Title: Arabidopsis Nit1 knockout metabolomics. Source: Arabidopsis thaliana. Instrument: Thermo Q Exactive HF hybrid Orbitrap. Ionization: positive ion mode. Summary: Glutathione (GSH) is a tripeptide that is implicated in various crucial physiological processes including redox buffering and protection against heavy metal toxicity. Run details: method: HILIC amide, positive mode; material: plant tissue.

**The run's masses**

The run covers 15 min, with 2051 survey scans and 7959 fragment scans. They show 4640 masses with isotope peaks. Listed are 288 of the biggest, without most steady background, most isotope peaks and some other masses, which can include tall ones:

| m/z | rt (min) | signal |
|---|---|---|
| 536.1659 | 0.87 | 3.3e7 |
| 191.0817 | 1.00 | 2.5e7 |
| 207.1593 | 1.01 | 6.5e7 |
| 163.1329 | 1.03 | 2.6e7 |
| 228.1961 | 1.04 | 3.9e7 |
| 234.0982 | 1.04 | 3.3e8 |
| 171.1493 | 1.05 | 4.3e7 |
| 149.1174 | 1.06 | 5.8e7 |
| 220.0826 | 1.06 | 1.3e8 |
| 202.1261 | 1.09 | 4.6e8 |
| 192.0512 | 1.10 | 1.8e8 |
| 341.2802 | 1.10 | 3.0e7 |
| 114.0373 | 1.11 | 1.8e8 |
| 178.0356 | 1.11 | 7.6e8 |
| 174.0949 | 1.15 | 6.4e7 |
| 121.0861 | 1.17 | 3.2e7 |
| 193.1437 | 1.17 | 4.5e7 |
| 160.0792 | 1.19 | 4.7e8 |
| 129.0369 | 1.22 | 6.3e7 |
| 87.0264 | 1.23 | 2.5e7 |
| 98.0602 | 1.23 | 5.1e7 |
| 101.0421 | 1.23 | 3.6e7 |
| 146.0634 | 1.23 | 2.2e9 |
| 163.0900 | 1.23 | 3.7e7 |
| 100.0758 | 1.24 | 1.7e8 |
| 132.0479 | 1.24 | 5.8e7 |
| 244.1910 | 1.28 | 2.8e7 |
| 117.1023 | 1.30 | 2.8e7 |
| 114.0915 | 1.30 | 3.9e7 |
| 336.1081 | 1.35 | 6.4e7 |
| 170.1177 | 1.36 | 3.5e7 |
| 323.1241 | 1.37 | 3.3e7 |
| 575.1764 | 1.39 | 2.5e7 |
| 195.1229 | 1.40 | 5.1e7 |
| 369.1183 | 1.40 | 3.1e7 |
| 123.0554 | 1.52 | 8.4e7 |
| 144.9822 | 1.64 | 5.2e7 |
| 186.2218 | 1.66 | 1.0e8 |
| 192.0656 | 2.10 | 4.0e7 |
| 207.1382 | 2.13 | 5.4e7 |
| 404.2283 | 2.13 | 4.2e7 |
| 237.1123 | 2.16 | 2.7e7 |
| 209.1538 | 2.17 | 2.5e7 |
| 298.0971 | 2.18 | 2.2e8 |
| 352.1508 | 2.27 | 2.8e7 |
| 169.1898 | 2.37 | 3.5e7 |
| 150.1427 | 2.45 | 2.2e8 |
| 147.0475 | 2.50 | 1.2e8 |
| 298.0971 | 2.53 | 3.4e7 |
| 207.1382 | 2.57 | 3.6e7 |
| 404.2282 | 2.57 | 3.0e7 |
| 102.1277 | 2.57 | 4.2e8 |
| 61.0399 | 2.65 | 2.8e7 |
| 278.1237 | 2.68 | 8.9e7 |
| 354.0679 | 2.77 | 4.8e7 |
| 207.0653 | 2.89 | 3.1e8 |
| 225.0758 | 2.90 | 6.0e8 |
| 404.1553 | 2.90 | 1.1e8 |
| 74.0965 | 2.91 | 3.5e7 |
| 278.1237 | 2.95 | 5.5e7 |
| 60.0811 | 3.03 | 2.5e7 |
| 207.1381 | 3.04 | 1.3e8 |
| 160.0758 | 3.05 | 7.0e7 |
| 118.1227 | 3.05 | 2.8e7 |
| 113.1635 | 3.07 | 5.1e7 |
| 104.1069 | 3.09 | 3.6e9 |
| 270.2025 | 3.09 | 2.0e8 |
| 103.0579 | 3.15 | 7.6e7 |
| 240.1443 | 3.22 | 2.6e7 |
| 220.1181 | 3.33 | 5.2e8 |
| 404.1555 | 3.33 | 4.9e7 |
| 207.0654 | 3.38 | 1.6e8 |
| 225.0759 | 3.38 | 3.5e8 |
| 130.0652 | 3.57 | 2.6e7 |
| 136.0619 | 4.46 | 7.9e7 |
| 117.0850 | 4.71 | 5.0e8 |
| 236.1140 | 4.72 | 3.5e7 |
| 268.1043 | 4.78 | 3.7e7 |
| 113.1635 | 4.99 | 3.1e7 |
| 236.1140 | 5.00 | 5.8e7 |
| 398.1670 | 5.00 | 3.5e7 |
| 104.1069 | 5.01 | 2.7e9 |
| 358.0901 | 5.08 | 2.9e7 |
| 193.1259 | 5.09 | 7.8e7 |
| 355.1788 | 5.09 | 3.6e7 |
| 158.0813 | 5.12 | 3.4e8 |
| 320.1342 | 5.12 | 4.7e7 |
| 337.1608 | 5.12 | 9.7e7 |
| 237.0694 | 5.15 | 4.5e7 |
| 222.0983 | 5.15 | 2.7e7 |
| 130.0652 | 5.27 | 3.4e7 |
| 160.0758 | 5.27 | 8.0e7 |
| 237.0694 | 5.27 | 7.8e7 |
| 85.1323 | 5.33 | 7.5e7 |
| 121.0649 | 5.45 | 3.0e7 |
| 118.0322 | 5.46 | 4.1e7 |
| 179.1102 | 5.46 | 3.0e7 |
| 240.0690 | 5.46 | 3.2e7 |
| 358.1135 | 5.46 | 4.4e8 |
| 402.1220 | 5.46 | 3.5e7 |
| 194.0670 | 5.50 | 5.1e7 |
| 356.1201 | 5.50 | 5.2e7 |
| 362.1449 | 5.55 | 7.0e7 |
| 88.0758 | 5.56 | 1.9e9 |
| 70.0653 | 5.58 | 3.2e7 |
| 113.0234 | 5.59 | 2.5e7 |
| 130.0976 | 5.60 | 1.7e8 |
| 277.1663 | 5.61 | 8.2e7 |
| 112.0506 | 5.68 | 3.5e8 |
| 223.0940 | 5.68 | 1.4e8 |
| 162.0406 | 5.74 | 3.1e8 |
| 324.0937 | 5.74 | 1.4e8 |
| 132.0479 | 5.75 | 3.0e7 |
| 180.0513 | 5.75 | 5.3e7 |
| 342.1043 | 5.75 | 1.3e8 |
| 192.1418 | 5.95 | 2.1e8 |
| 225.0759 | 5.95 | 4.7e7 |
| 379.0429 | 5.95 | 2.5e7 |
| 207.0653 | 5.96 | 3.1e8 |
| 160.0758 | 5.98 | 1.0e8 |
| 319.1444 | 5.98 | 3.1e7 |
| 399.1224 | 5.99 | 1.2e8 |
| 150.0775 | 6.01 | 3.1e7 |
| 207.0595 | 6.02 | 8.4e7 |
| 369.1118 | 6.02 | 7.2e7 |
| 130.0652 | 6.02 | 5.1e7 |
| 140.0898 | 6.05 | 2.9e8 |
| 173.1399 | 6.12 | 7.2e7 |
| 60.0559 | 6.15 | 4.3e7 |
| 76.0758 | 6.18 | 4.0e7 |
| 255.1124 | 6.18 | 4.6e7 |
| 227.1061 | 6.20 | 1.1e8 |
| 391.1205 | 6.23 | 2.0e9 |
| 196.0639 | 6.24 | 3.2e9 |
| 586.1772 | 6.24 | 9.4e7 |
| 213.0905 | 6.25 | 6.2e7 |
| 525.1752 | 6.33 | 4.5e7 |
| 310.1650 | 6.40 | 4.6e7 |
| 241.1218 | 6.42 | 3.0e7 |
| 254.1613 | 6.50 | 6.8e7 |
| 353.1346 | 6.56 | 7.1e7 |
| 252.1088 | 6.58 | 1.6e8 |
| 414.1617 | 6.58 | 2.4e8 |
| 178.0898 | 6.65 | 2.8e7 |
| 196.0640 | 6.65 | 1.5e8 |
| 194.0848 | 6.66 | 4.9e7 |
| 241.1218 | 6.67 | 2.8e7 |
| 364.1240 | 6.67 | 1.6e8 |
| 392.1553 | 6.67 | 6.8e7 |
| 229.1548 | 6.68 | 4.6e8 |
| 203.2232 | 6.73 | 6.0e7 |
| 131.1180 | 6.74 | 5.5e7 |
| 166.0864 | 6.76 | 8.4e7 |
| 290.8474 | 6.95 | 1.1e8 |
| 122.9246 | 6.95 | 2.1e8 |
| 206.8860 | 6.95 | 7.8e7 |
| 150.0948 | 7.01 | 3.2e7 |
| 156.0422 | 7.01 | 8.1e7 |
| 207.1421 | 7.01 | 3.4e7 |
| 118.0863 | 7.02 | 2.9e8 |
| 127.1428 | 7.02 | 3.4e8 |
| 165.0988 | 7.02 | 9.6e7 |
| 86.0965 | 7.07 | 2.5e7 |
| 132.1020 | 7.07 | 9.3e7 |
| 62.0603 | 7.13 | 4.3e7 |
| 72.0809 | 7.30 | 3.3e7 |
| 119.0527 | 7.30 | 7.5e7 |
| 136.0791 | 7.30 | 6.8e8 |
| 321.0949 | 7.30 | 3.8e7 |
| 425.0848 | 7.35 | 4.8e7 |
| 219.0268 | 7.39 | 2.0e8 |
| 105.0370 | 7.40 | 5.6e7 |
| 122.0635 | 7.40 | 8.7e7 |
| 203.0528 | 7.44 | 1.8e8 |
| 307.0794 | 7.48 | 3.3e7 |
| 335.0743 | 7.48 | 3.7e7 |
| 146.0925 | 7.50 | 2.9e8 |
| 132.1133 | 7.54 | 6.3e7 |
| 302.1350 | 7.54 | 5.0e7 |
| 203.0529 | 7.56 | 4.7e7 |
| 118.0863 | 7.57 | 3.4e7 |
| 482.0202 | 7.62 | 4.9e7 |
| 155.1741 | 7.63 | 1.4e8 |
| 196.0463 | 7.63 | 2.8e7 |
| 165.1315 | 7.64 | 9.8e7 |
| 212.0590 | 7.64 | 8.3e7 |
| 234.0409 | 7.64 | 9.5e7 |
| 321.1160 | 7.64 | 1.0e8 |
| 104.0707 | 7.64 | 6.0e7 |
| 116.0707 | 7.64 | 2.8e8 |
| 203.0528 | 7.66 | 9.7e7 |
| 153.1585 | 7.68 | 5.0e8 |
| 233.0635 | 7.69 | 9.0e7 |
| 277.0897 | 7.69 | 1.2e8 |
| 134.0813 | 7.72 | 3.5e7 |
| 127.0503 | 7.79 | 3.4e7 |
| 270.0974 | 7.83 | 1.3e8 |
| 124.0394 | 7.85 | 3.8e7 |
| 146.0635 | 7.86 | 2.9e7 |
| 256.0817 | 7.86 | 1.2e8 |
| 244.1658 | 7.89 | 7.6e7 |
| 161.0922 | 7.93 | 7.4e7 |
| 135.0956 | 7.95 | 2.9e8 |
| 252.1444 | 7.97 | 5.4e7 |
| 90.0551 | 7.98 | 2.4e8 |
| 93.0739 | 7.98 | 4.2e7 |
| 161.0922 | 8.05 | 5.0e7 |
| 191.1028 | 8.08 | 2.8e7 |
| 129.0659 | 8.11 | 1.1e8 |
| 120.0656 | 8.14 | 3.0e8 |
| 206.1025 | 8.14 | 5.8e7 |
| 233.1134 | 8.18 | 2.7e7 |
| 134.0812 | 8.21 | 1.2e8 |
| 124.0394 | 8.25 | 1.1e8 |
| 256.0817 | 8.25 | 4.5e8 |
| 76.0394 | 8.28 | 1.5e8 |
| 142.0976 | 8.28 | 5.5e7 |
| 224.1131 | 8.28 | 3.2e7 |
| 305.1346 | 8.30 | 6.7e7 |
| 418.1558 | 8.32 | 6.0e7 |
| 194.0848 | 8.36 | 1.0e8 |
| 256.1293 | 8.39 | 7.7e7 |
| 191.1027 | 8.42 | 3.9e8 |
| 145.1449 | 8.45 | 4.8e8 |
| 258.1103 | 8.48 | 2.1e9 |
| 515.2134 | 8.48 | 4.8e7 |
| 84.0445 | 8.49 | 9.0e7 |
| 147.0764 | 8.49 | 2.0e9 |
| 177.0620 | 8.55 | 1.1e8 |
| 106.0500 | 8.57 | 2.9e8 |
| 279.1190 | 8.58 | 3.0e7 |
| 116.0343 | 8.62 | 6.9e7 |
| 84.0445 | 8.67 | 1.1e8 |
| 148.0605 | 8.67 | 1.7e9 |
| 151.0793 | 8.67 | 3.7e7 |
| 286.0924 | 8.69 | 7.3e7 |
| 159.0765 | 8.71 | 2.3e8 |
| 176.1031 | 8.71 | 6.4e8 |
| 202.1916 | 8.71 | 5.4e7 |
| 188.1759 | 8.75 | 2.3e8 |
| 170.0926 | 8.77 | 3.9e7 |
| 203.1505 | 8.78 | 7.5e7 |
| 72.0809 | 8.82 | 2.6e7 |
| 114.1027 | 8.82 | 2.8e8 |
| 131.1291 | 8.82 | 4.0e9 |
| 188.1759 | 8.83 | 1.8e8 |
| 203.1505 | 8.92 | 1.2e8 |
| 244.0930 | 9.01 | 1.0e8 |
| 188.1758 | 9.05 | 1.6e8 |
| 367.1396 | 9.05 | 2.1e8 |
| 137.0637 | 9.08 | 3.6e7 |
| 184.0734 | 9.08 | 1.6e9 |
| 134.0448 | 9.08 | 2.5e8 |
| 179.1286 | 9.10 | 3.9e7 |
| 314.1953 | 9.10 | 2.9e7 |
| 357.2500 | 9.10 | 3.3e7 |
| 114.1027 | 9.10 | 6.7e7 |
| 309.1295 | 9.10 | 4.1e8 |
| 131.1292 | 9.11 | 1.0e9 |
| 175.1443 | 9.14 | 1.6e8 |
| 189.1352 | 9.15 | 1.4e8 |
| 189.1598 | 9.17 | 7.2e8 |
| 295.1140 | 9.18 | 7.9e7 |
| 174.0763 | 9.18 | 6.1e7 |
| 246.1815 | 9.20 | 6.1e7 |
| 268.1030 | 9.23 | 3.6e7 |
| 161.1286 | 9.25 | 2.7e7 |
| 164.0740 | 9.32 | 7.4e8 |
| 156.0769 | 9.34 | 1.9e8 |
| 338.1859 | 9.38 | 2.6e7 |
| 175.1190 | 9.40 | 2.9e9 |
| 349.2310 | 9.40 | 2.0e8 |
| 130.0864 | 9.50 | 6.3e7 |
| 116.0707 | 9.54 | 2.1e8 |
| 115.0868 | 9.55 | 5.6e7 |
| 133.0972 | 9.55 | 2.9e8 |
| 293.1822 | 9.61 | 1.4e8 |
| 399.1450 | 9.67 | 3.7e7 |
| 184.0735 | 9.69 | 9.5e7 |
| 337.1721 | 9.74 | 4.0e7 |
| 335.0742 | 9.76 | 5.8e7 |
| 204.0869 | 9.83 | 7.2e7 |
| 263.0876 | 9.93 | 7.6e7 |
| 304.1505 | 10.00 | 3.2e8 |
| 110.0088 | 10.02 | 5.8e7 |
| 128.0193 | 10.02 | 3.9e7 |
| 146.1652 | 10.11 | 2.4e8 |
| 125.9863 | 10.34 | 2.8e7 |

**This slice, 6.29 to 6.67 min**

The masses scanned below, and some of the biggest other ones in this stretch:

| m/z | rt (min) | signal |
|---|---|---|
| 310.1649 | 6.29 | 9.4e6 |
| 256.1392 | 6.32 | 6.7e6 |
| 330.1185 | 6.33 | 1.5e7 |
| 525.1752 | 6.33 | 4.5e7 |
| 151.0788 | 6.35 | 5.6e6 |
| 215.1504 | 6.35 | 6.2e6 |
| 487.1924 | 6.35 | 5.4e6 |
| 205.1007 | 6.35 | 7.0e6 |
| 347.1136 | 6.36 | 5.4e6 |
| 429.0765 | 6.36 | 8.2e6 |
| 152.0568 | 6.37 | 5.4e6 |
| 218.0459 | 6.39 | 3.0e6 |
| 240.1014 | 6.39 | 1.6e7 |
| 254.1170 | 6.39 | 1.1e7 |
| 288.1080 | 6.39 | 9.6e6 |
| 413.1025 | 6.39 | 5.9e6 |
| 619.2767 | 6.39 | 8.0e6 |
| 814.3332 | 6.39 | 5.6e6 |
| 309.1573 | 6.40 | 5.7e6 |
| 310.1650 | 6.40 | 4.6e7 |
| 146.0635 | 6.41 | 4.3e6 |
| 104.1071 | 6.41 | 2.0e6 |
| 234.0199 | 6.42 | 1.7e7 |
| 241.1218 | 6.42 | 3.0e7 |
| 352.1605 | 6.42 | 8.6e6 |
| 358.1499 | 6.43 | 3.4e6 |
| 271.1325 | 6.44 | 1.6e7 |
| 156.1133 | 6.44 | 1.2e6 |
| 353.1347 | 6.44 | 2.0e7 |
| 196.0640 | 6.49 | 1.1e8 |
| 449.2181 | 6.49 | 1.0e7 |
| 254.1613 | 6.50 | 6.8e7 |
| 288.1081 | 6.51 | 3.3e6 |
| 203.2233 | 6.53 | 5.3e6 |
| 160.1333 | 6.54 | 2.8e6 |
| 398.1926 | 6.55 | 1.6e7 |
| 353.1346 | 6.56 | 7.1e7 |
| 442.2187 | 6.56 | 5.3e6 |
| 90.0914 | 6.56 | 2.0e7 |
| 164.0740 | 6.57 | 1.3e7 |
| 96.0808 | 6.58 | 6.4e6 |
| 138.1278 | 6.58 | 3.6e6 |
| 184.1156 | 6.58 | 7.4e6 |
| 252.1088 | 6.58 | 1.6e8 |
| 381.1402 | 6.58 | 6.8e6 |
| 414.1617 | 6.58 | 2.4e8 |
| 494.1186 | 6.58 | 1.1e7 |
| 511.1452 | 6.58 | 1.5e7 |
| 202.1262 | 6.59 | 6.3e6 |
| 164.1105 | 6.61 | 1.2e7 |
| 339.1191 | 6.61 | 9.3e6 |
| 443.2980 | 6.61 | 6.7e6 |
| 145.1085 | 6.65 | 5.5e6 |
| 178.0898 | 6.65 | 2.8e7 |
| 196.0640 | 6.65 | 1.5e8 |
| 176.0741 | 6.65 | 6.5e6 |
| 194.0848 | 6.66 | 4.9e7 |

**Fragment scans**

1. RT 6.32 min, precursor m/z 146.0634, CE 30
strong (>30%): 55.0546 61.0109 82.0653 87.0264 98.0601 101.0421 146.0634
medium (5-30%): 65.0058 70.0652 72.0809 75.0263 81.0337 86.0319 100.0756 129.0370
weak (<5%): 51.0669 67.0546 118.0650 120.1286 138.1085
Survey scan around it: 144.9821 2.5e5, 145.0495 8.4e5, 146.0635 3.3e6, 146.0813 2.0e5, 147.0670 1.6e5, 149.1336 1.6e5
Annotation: The ion is C6H12NOS+. Class: Sulfoxides.
Peak assignments: 146.0634 precursor; 129.0370 C6H9OS+ loss of NH3; 101.0421 C5H9S+ loss of CH3NO; 100.0756 C5H10NO+ loss of CH2S; 98.0601 C5H8NO+ loss of CH4S; 87.0264 C4H7S+ loss of C2H5NO; 82.0653 C5H8N+ loss of CH4OS; 81.0337 C5H5O+; 75.0263 C3H7S+ loss of C3H5NO; 72.0809 C4H10N+ loss of C2H2OS; 70.0652 C4H8N+ loss of C2H4OS; 67.0546 C5H7+ loss of CH5NOS; 65.0058 CH5OS+ loss of C5H7N; 61.0109 C2H5S+ loss of C4H7NO; 55.0546 C4H7+ loss of C2H5NOS

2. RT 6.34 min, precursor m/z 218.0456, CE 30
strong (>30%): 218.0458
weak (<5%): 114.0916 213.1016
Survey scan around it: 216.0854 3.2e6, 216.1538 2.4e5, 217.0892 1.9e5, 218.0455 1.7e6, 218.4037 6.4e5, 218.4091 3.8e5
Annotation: Likely MES, O=S(=O)(O)CCN1CCOCC1 or a close isomer (C6H13NO4S, [M+Na]+).
Structure candidates for C6H13NO4S [M+Na]+, most likely first: MES, O=S(=O)(O)CCN1CCOCC1 (22%); other (78%)
Peak assignments: 218.0458 precursor; 114.0916 C6H12NO+

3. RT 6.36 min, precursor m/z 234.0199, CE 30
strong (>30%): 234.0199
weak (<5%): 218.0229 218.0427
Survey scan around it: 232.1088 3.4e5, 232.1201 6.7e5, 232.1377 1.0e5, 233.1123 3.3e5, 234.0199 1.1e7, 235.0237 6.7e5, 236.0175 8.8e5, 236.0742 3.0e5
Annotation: Comes out with scan 2, and together they fit one molecule, C6H13NO4S, as [M+Na]+ there and [M+K]+ here. The ion is then C6H13KNO4S+.

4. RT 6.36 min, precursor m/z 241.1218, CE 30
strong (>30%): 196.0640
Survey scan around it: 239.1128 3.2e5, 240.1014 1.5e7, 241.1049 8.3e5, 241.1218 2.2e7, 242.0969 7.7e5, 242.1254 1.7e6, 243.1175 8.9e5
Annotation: The ion is C8H21N2O4S+. This scan alone may not settle the call.
Peak assignments: 196.0640 C6H14NO4S+ loss of C2H7N

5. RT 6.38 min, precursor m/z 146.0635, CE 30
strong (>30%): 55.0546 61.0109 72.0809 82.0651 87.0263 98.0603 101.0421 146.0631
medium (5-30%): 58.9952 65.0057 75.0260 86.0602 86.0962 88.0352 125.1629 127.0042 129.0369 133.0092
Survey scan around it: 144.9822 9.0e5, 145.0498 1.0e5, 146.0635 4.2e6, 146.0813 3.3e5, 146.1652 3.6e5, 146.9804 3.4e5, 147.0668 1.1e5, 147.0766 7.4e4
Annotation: The ion is C6H12NOS+. Class: Sulfoxides.
Peak assignments: 146.0631 precursor; 129.0369 C6H9OS+ loss of NH3; 101.0421 C5H9S+ loss of CH3NO; 98.0603 C5H8NO+ loss of CH4S; 87.0263 C4H7S+ loss of C2H5NO; 86.0962 C5H12N+ loss of COS; 86.0602 C4H8NO+ loss of C2H4S; 82.0651 C5H8N+ loss of CH4OS; 75.0260 C3H7S+ loss of C3H5NO; 72.0809 C4H10N+ loss of C2H2OS; 65.0057 CH5OS+ loss of C5H7N; 61.0109 C2H5S+ loss of C4H7NO; 58.9952 C2H3S+ loss of C4H9NO; 55.0546 C4H7+ loss of C2H5NOS

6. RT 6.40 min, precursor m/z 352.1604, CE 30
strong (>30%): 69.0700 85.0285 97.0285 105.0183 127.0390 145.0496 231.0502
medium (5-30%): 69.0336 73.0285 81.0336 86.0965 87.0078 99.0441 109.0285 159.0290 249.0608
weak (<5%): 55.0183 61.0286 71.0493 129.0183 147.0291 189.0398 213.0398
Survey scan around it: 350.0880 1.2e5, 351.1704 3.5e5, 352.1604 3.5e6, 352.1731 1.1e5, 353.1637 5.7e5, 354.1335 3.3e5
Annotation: C14H26NO9+; most likely C14H22O9 as [M+NH4]+. No structure assigned.
Structure candidates for C14H22O9 [M+NH4]+, most likely first: CC(C)=CCOC1OC(COC(=O)CC(=O)O)C(O)C(O)C1O (in silico) (10%); C=CC(C)(C)OC1OC(COC(=O)CC(=O)O)C(O)C(O)C1O (in silico) (4%); other (86%)
Peak assignments: 249.0608 C9H13O8+; 159.0290 C6H7O5+; 145.0496 C6H9O4+; 127.0390 C6H7O3+; 109.0285 C6H5O2+; 105.0183 C3H5O4+; 99.0441 C5H7O2+; 97.0285 C5H5O2+; 87.0078 C3H3O3+; 85.0285 C4H5O2+; 81.0336 C5H5O+; 73.0285 C3H5O2+; 69.0700 C5H9+; 69.0336 C4H5O+

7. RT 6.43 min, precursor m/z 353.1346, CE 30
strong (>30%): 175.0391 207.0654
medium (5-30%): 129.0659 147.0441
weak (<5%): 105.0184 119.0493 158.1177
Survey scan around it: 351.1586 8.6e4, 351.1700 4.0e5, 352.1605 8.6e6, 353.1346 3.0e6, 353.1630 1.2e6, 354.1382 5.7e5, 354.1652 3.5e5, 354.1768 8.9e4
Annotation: C16H21N2O7+; most likely C16H20N2O7 as [M+H]+. No structure assigned. Class: Carboxylic acids and derivatives.
Structure candidates for C16H20N2O7 [M+H]+, most likely first: COc1cc(C=CC(=O)NC(CCC(N)=O)C(=O)O)cc(OC)c1O (in silico) (22%); other (78%)
Peak assignments: 207.0654 C11H11O4+; 175.0391 C10H7O3+; 147.0441 C9H7O2+; 129.0659 C5H9N2O2+; 119.0493 C8H7O+

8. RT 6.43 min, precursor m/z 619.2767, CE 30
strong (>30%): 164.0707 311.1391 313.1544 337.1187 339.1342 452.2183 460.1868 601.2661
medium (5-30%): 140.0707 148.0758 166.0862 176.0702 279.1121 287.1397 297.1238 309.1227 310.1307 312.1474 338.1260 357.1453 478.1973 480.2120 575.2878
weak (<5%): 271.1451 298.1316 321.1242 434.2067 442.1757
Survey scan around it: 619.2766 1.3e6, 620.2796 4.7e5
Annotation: C33H39N4O8+; most likely C33H38N4O8 as [M+H]+. No structure assigned. Class: Tetrapyrroles and derivatives.
Structure candidates for C33H38N4O8 [M+H]+, most likely first: C=CC1=C(C)C(Cc2[nH]c(C3c4[nH]c(CC5NC(=O)C(C)=C5CCO)c(C)c4C(=O)C3C(=O)O)c(CCC(=O)O)c2C)NC1=O (in silico) (17%); other (83%)
Peak assignments: 601.2661 C33H37N4O7+ loss of H2O; 575.2878 C32H39N4O6+ loss of CO2; 480.2120 C26H30N3O6+; 478.1973 C26H28N3O6+; 460.1868 C26H26N3O5+; 452.2183 C25H30N3O5+; 434.2067 C25H28N3O4+; 357.1453 C19H21N2O5+; 339.1342 C19H19N2O4+; 338.1260 C19H18N2O4+•; 337.1187 C19H17N2O4+; 321.1242 C19H17N2O3+; 313.1544 C18H21N2O3+; 312.1474 C18H20N2O3+•; 311.1391 C18H19N2O3+; 309.1227 C18H17N2O3+; 297.1238 C17H17N2O3+; 287.1397 C16H19N2O3+; 279.1121 C17H15N2O2+; 271.1451 C16H19N2O2+; 176.0702 C10H10NO2+; 166.0862 C9H12NO2+; 164.0707 C9H10NO2+; 148.0758 C9H10NO+; 140.0707 C7H10NO2+

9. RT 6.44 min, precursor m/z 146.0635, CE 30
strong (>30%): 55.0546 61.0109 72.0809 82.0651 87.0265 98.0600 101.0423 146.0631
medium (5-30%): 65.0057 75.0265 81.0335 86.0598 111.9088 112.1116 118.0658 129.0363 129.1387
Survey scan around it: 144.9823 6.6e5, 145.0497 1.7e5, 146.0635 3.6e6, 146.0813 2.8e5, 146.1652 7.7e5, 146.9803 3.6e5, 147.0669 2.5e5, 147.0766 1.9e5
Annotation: The ion is C6H12NOS+. Class: Sulfoxides.
Peak assignments: 146.0631 precursor; 129.0363 C6H9OS+ loss of NH3; 101.0423 C5H9S+ loss of CH3NO; 98.0600 C5H8NO+ loss of CH4S; 87.0265 C4H7S+ loss of C2H5NO; 86.0598 C4H8NO+ loss of C2H4S; 82.0651 C5H8N+ loss of CH4OS; 81.0335 C5H5O+; 75.0265 C3H7S+ loss of C3H5NO; 72.0809 C4H10N+ loss of C2H2OS; 65.0057 CH5OS+ loss of C5H7N; 61.0109 C2H5S+ loss of C4H7NO; 55.0546 C4H7+ loss of C2H5NOS

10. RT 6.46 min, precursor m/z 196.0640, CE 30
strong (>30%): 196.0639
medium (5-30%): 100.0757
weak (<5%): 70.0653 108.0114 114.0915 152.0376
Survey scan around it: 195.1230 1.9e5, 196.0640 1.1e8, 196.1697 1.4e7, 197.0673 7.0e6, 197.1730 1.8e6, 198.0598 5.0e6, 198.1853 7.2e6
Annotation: [M+H]+, C6H13NO4S, O=S(=O)(O)CCN1CCOCC1, MES [level 2]. Belongs to Oxazinanes.
Peak assignments: 196.0639 precursor; 152.0376 C4H10NO3S+ loss of C2H4O; 114.0915 C6H12NO+ loss of H2O3S; 108.0114 C2H6NO2S+ loss of C4H8O2; 100.0757 C5H10NO+ methylene-morpholinium; 70.0653 C4H8N+

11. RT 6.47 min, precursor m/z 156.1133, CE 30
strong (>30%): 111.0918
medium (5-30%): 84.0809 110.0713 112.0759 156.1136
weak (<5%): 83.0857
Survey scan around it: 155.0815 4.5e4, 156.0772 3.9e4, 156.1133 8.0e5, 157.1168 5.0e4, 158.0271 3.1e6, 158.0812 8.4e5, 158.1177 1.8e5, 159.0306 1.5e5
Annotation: The ion is C7H14N3O+. Class: Carboxylic acids and derivatives.
Peak assignments: 156.1136 precursor; 112.0759 C6H10NO+ loss of CH4N2; 111.0918 C6H11N2+ loss of CH3NO; 110.0713 C5H8N3+ loss of C2H6O; 84.0809 C5H10N+ loss of C2H4N2O

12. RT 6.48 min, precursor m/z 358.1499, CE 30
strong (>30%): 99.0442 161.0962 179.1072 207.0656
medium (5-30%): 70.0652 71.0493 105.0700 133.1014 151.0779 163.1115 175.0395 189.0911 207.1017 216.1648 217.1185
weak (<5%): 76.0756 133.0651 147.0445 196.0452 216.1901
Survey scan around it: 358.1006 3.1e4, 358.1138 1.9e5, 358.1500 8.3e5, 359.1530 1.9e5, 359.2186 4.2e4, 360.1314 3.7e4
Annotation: C16H24NO8+; most likely C16H20O8 as [M+NH4]+. No structure assigned.
Peak assignments: 207.1017 C12H15O3+; 207.0656 C11H11O4+; 189.0911 C12H13O2+; 179.1072 C11H15O2+; 175.0395 C10H7O3+; 163.1115 C11H15O+; 161.0962 C11H13O+; 133.1014 C10H13+; 105.0700 C8H9+; 99.0442 C5H7O2+; 71.0493 C4H7O+

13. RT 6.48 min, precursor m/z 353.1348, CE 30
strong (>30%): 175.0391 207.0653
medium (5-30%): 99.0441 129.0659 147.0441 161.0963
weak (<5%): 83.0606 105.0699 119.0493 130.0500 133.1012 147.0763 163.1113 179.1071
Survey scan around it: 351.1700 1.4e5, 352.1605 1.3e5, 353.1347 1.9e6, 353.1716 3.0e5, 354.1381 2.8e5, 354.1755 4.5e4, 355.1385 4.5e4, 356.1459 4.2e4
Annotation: C16H21N2O7+; most likely C16H20N2O7 as [M+H]+. No structure assigned. Class: Carboxylic acids and derivatives.
Structure candidates for C16H20N2O7 [M+H]+, most likely first: COc1cc(C=CC(=O)NC(CCC(N)=O)C(=O)O)cc(OC)c1O (in silico) (22%); other (78%)
Peak assignments: 207.0653 C11H11O4+; 175.0391 C10H7O3+; 161.0963 C11H13O+; 147.0763 C5H11N2O3+; 147.0441 C9H7O2+; 129.0659 C5H9N2O2+; 99.0441 C5H7O2+

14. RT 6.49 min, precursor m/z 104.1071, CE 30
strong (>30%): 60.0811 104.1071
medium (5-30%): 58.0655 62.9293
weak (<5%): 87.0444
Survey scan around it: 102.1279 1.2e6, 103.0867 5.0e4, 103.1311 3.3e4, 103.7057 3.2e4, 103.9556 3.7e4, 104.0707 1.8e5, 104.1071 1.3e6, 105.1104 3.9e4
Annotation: Best structure, with high confidence: Choline, C[N+](C)(C)CCO (C5H14NO, [M]+). Class: Organonitrogen compounds.
Structure candidates for C5H14NO [M]+, most likely first: Choline, C[N+](C)(C)CCO (91%); other (9%)
Peak assignments: 104.1071 precursor; 60.0811 C3H10N+ protonated trimethylamine; 58.0655 C3H8N+ dimethyliminium

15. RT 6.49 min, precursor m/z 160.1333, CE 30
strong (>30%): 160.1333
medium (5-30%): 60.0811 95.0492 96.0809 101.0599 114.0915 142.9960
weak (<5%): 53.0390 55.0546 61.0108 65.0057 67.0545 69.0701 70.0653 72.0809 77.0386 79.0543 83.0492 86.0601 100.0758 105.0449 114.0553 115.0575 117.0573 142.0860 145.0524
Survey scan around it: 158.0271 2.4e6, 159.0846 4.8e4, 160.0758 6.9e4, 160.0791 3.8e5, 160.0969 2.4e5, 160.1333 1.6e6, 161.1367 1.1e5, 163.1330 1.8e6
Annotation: The ion is C8H18NO2+.
Peak assignments: 160.1333 precursor; 114.0915 C6H12NO+ loss of C2H6O; 101.0599 C5H9O2+ loss of C3H9N; 100.0758 C5H10NO+ loss of C3H8O; 96.0809 C6H10N+; 83.0492 C5H7O+; 79.0543 C6H7+; 72.0809 C4H10N+ loss of C4H8O2; 70.0653 C4H8N+ loss of C4H10O2; 69.0701 C5H9+ loss of C3H9NO2; 67.0545 C5H7+; 60.0811 C3H10N+; 55.0546 C4H7+; 53.0390 C4H5+

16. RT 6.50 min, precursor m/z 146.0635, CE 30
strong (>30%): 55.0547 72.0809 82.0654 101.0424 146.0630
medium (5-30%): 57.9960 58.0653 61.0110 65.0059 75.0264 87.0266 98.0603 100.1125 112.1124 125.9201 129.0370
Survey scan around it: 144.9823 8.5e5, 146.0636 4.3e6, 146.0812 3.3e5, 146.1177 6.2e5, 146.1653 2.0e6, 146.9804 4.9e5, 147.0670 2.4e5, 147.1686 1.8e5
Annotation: The ion is C6H12NOS+. Class: Sulfoxides.
Peak assignments: 146.0630 precursor; 129.0370 C6H9OS+ loss of NH3; 101.0424 C5H9S+ loss of CH3NO; 98.0603 C5H8NO+ loss of CH4S; 87.0266 C4H7S+ loss of C2H5NO; 82.0654 C5H8N+ loss of CH4OS; 75.0264 C3H7S+ loss of C3H5NO; 72.0809 C4H10N+ loss of C2H2OS; 65.0059 CH5OS+ loss of C5H7N; 61.0110 C2H5S+ loss of C4H7NO; 58.0653 C3H8N+ loss of C3H4OS; 55.0547 C4H7+ loss of C2H5NOS

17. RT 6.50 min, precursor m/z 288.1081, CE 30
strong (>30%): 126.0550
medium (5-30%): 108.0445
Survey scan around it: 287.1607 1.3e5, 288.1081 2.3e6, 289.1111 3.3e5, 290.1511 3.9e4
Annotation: C12H18NO7+; most likely C12H17NO7 as [M+H]+. No structure assigned.
Peak assignments: 126.0550 C6H8NO2+; 108.0445 C6H6NO+

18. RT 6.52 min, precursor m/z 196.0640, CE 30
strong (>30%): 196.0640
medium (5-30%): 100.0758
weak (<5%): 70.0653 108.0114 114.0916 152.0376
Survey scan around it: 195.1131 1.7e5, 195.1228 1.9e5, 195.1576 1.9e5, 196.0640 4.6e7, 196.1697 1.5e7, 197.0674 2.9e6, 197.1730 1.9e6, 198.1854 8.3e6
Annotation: Neutral formula C6H13NO4S ([M+H]+); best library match MES, SMILES O=S(=O)(O)CCN1CCOCC1. (Organoheterocyclic compounds / Oxazinanes).
Peak assignments: 196.0640 precursor; 152.0376 C4H10NO3S+ loss of C2H4O; 114.0916 C6H12NO+ loss of H2O3S; 108.0114 C2H6NO2S+ loss of C4H8O2; 100.0758 C5H10NO+ methylene-morpholinium; 70.0653 C4H8N+

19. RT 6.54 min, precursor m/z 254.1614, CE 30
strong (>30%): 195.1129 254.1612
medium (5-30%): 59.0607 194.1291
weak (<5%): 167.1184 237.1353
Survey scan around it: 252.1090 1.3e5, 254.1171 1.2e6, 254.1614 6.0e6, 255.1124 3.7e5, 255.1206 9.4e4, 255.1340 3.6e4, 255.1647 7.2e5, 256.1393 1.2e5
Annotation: The ion is C11H20N5O2+. Class: Carboxylic acids and derivatives.
Peak assignments: 254.1612 precursor; 237.1353 C11H17N4O2+ loss of NH3; 195.1129 C10H15N2O2+ loss of CH5N3; 194.1291 C10H16N3O+ loss of CH4N2O; 59.0607 C2H7N2+

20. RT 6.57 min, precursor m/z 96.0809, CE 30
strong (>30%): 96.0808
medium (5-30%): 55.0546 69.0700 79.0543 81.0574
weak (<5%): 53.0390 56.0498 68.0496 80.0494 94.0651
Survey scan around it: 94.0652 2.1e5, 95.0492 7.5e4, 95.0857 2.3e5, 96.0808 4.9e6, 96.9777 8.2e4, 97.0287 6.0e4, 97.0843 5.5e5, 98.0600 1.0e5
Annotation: The ion is C6H10N+. Possibly formed in the source.
Peak assignments: 96.0808 precursor; 80.0494 C5H6N+ loss of CH4; 79.0543 C6H7+ loss of NH3; 69.0700 C5H9+ loss of HCN; 68.0496 C4H6N+ loss of C2H4; 56.0498 C3H6N+ loss of C3H4; 55.0546 C4H7+ loss of C2H3N; 53.0390 C4H5+ loss of C2H5N

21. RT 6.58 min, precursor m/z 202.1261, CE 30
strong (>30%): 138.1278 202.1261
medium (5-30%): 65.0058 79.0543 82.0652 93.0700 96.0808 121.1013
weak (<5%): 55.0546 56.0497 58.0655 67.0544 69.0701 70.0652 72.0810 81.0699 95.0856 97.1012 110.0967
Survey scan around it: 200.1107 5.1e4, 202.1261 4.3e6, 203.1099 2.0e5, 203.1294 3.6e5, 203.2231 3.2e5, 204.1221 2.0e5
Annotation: Level 2: 9-methanesulfinylnonanenitrile | C10H19NOS | [M+H]+ | CS(=O)CCCCCCCCC#N. (Sulfoxides).
Peak assignments: 202.1261 precursor; 138.1278 C9H16N+ loss of CH4OS; 121.1013 C9H13+; 96.0808 C6H10N+; 95.0856 C7H11+; 93.0700 C7H9+; 82.0652 C5H8N+; 81.0699 C6H9+; 79.0543 C6H7+

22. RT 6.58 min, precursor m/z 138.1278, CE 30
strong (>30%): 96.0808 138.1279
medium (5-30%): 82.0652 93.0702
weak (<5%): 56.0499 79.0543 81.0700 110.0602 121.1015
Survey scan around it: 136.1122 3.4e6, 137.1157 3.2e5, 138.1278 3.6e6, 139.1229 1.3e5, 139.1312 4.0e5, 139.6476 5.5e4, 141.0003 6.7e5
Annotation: Appears at about the same time as scan 21, which has this ion among its fragments, so it may be a piece formed before the scan. Going by this scan only: The ion is C9H16N+. Possibly formed in the source.
Peak assignments: 138.1279 precursor; 96.0808 C6H10N+ loss of C3H6; 93.0702 C7H9+ loss of C2H7N; 82.0652 C5H8N+ loss of C4H8

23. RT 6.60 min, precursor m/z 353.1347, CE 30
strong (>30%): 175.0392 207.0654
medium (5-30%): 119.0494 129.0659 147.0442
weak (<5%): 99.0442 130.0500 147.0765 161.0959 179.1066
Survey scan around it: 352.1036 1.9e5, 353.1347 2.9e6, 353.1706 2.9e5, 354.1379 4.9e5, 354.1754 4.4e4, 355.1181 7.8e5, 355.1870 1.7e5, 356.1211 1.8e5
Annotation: C16H21N2O7+; most likely C16H20N2O7 as [M+H]+. No structure assigned. Class: Carboxylic acids and derivatives.
Structure candidates for C16H20N2O7 [M+H]+, most likely first: COc1cc(C=CC(=O)NC(CCC(N)=O)C(=O)O)cc(OC)c1O (in silico) (22%); other (78%)
Peak assignments: 207.0654 C11H11O4+; 175.0392 C10H7O3+; 161.0959 C11H13O+; 147.0765 C5H11N2O3+; 147.0442 C9H7O2+; 129.0659 C5H9N2O2+; 119.0494 C8H7O+

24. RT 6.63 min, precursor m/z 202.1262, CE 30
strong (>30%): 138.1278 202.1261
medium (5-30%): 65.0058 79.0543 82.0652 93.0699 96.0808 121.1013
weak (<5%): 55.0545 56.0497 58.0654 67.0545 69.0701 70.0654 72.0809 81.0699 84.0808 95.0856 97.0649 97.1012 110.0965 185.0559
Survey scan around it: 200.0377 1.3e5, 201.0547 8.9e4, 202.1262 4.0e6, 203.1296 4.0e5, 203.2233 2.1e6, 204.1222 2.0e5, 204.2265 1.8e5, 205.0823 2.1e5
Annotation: C10H19NOS, [M+H]+: 9-methanesulfinylnonanenitrile or an isomer (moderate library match). CS(=O)CCCCCCCCC#N. Compound class: Sulfoxides.
Peak assignments: 202.1261 precursor; 138.1278 C9H16N+ loss of CH4OS; 121.1013 C9H13+; 96.0808 C6H10N+; 95.0856 C7H11+; 93.0699 C7H9+; 82.0652 C5H8N+; 81.0699 C6H9+; 79.0543 C6H7+

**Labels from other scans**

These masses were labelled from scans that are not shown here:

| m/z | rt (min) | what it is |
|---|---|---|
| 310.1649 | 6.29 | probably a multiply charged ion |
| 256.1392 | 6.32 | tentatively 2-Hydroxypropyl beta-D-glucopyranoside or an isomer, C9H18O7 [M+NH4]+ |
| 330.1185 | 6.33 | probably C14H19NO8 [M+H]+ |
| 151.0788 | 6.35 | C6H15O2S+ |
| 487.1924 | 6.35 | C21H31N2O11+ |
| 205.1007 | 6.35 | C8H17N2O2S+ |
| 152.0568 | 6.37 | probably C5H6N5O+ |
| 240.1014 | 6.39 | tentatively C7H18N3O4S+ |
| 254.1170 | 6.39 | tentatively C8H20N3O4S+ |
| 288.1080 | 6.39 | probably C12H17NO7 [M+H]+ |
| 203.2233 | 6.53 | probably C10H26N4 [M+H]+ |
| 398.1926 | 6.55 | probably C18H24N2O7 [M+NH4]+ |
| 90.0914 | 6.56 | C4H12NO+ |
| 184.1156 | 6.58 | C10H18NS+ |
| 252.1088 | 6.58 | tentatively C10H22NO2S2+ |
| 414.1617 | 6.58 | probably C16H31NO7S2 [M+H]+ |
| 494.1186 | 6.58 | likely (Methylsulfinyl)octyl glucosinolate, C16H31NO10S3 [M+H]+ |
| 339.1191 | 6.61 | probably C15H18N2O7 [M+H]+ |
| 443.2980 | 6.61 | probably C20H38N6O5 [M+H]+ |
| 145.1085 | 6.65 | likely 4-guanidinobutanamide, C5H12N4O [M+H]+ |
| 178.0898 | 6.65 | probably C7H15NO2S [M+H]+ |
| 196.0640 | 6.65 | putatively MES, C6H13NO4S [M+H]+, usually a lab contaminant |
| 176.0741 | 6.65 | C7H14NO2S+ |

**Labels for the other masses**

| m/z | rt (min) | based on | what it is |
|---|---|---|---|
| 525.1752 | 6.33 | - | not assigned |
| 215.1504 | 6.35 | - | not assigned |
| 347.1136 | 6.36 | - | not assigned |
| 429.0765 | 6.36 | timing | probably [2M+K]+ of the molecule that gives 218.0459 (likely MES or an isomer), usually a lab contaminant |
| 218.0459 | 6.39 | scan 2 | likely MES or an isomer, C6H13NO4S [M+Na]+, usually a lab contaminant |
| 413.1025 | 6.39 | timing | probably [2M+Na]+ of the molecule that gives 218.0459 (likely MES or an isomer), usually a lab contaminant |
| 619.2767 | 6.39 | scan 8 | probably C33H38N4O8 [M+H]+ |
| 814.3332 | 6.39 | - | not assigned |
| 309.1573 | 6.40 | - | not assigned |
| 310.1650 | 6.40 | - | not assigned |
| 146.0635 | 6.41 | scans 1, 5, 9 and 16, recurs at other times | C6H12NOS+ (perhaps background, or a peak's tail) |
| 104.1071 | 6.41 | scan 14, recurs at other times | Choline, C5H14NO [M]+ (perhaps background, or a peak's tail) |
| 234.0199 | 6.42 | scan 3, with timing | probably [M+K]+ of the molecule that gives 218.0459 (likely MES or an isomer), usually a lab contaminant |
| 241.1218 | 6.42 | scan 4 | probably C8H21N2O4S+ |
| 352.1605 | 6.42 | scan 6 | probably C14H22O9 [M+NH4]+ |
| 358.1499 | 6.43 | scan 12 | probably C16H20O8 [M+NH4]+ |
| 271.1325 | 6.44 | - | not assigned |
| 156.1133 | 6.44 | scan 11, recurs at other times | C7H14N3O+ (perhaps background, or a peak's tail) |
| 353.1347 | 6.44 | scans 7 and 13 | probably C16H20N2O7 [M+H]+ |
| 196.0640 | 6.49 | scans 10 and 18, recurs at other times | putatively MES, C6H13NO4S [M+H]+, usually a lab contaminant (perhaps background, or a peak's tail) |
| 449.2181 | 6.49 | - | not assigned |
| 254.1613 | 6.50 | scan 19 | C11H20N5O2+ |
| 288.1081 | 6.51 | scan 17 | probably C12H17NO7 [M+H]+ |
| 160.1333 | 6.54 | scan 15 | C8H18NO2+ |
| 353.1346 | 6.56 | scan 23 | probably C16H20N2O7 [M+H]+ |
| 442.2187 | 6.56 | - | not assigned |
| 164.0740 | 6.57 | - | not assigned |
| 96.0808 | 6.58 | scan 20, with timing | C6H10N+, probably an in-source fragment of the molecule that gives 202.1262 (putatively 9-methanesulfinylnonanenitrile) |
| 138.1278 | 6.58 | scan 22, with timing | C9H16N+, probably an in-source fragment of the molecule that gives 202.1262 (putatively 9-methanesulfinylnonanenitrile) |
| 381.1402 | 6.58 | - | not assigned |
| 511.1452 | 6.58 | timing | probably [M+NH4]+ of the molecule that gives 494.1186 (likely (Methylsulfinyl)octyl glucosinolate) |
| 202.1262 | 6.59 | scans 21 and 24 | putatively 9-methanesulfinylnonanenitrile, C10H19NOS [M+H]+ |
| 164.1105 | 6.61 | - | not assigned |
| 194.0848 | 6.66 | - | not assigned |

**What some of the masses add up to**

- At 6.39 min, 4 masses probably come from one molecule, likely MES or an isomer (C6H13NO4S), usually a lab contaminant: 218.0459 [M+Na]+, 234.0199 [M+K]+, 413.1025 [2M+Na]+ and 429.0765 [2M+K]+.
- At 6.58 min, 2 masses probably come from one molecule, likely (Methylsulfinyl)octyl glucosinolate (C16H31NO10S3): 494.1186 [M+H]+ and 511.1452 [M+NH4]+.
- At 6.59 min, 3 masses probably come from one molecule, putatively 9-methanesulfinylnonanenitrile (C10H19NOS): 202.1262 [M+H]+, 96.0808 fragment and 138.1278 fragment.